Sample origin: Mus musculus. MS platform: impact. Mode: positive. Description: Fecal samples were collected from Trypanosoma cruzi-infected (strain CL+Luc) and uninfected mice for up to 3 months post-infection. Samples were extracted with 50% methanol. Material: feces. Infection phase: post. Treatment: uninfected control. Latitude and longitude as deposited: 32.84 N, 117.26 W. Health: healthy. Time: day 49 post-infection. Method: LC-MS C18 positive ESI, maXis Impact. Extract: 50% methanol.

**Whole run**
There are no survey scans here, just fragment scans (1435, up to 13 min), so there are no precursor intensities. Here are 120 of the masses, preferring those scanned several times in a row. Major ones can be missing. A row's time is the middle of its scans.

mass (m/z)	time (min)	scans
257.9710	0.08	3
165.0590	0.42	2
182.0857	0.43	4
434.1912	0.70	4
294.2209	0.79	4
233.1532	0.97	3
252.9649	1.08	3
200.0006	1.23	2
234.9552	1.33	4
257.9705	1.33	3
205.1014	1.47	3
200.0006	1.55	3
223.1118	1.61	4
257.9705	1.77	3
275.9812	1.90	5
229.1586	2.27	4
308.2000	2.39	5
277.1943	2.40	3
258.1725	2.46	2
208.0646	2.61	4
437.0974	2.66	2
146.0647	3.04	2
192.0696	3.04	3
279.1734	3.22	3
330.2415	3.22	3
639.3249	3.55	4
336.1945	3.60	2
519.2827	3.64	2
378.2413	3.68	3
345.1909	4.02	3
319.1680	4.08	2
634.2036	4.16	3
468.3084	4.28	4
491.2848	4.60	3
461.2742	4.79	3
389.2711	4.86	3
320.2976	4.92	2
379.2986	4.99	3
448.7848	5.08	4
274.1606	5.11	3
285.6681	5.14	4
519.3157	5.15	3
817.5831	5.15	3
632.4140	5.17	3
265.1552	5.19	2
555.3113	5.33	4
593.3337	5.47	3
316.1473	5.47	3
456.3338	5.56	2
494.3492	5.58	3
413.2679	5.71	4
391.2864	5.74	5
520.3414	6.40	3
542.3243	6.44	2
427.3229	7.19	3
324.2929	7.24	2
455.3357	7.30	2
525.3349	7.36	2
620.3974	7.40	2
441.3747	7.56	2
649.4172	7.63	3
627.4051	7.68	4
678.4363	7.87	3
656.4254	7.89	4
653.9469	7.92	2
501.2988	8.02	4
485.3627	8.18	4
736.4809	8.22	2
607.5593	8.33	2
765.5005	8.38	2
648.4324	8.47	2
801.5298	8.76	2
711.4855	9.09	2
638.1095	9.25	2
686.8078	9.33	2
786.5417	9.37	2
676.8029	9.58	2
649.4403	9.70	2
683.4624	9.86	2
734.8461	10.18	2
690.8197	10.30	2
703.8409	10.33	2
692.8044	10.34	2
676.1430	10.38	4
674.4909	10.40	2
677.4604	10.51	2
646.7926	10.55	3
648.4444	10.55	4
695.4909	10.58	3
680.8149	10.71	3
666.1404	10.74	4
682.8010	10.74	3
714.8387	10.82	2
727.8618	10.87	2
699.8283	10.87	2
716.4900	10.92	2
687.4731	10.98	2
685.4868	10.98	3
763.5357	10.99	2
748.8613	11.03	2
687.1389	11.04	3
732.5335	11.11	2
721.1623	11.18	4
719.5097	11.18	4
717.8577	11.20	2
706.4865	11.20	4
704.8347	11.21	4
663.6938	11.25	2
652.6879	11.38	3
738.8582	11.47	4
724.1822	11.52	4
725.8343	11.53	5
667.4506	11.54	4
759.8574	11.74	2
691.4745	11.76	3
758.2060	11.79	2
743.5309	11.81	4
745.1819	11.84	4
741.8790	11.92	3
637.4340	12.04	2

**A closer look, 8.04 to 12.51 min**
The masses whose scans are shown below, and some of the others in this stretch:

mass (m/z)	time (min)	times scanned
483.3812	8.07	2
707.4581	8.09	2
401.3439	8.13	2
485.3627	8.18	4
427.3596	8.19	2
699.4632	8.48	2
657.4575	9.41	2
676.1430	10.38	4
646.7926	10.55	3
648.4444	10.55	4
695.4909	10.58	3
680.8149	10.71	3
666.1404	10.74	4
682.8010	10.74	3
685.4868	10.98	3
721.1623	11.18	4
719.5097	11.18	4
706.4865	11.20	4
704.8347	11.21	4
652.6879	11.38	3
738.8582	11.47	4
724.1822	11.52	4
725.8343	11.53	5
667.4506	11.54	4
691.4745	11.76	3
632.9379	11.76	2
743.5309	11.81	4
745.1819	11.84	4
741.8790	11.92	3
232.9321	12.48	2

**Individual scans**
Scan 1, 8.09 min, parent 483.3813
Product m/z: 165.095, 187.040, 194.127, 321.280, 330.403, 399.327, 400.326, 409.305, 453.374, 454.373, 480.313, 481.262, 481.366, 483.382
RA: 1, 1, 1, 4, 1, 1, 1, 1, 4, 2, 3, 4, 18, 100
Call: Tentative composition C30H52NaO3+. A better scan would help confirm this.

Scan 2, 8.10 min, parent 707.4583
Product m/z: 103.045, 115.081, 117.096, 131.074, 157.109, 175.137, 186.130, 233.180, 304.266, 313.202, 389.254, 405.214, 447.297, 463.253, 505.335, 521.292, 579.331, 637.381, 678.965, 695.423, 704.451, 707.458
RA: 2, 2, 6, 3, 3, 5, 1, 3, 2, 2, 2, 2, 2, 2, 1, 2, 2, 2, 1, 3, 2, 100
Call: Tentative composition C34H68NaO13+. A better scan would help confirm this.

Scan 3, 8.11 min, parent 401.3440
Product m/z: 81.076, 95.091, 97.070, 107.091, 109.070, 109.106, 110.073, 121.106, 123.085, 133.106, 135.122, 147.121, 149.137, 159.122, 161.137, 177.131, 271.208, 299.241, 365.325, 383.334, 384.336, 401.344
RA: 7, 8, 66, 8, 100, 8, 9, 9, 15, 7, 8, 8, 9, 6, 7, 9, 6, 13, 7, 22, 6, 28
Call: C27H45O2+; most likely C27H44O2 as [M+H]+. No structure assigned. Much of the strong signal is not assigned to this ion.

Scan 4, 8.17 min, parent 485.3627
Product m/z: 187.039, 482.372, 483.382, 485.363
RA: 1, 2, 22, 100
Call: Composition C29H50NaO4+; not identified further. This ion alone may not settle the call.

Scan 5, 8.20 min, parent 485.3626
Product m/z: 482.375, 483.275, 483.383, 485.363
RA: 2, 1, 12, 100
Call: Composition C29H50NaO4+; not identified further. This ion alone may not settle the call.

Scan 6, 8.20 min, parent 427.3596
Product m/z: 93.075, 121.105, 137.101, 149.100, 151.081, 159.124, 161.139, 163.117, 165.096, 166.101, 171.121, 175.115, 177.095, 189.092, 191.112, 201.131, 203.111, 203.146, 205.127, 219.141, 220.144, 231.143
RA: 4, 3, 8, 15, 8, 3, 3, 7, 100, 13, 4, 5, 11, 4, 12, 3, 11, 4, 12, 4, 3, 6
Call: Tentative composition C29H47O2+. A better scan would help confirm this. Much of the strong signal is not assigned to this ion.

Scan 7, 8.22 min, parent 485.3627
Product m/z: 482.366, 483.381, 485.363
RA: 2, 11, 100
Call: Composition C29H50NaO4+; not identified further. This ion alone may not settle the call.

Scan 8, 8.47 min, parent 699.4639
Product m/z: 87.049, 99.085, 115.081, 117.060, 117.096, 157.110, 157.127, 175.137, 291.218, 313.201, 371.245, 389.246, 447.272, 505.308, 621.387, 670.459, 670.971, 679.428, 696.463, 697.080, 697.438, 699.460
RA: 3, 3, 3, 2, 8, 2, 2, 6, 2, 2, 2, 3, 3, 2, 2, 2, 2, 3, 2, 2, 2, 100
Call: Unassigned.

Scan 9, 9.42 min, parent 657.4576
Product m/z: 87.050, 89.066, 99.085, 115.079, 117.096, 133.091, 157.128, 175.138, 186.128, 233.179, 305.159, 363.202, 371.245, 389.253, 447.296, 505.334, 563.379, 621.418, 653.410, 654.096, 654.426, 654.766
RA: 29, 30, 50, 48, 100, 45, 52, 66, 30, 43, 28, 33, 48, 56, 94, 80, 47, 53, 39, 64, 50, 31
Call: Tentative composition C34H66NaO10+. This spectrum alone may not be enough to confirm it. Much of the strong signal is not assigned to this ion.

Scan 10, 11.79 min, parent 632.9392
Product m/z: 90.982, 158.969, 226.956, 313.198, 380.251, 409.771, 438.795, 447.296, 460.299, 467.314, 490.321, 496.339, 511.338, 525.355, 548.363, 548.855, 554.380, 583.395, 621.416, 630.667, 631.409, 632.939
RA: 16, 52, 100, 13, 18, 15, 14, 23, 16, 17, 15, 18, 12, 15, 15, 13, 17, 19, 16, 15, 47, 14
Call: Reads as inorganic or metal-containing ion. A better scan would help confirm this.

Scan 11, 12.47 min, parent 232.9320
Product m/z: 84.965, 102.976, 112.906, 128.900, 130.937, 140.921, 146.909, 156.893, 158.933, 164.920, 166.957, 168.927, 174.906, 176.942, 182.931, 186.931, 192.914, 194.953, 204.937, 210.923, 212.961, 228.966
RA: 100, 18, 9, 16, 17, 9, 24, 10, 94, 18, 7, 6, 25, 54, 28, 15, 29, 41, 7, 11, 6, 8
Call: Reads as inorganic or metal-containing ion.

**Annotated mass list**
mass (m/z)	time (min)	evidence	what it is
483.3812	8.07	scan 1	tentatively C30H52NaO3+
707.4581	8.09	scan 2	tentatively C34H68NaO13+
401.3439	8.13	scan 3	probably C27H44O2 [M+H]+ (the spectrum may be mixed)
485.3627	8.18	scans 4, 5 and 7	probably C29H50NaO4+
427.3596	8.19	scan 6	tentatively C29H47O2+ (the spectrum may be mixed)
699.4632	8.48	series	likely a PEG-type polymer or detergent, in a series 44.026 Da apart in neutral mass
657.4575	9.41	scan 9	tentatively C34H66NaO10+ (the spectrum may be mixed), in a PEG-type series, so probably a contaminant
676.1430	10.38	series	likely a PEG-type polymer or detergent, in a series 44.026 Da apart in neutral mass
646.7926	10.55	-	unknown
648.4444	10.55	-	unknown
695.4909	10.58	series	likely a PEG-type polymer or detergent, in a series 44.026 Da apart in neutral mass
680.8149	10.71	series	likely a PEG-type polymer or detergent, in a series 44.026 Da apart in neutral mass
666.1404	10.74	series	likely a PEG-type polymer or detergent, in a series 44.026 Da apart in neutral mass
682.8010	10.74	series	likely a PEG-type polymer or detergent, in a series 44.026 Da apart in neutral mass
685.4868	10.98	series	likely a PEG-type polymer or detergent, in a series 44.026 Da apart in neutral mass
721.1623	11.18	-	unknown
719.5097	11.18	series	likely a PEG-type polymer or detergent, in a series 44.026 Da apart in neutral mass
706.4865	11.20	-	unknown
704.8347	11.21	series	likely a PEG-type polymer or detergent, in a series 44.026 Da apart in neutral mass
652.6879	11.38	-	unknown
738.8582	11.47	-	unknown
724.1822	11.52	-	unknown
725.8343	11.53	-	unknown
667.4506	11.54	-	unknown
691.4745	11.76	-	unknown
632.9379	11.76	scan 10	probably an inorganic or metal-containing ion
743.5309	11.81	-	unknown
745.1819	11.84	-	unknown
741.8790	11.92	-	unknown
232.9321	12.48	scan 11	probably an inorganic or metal-containing ion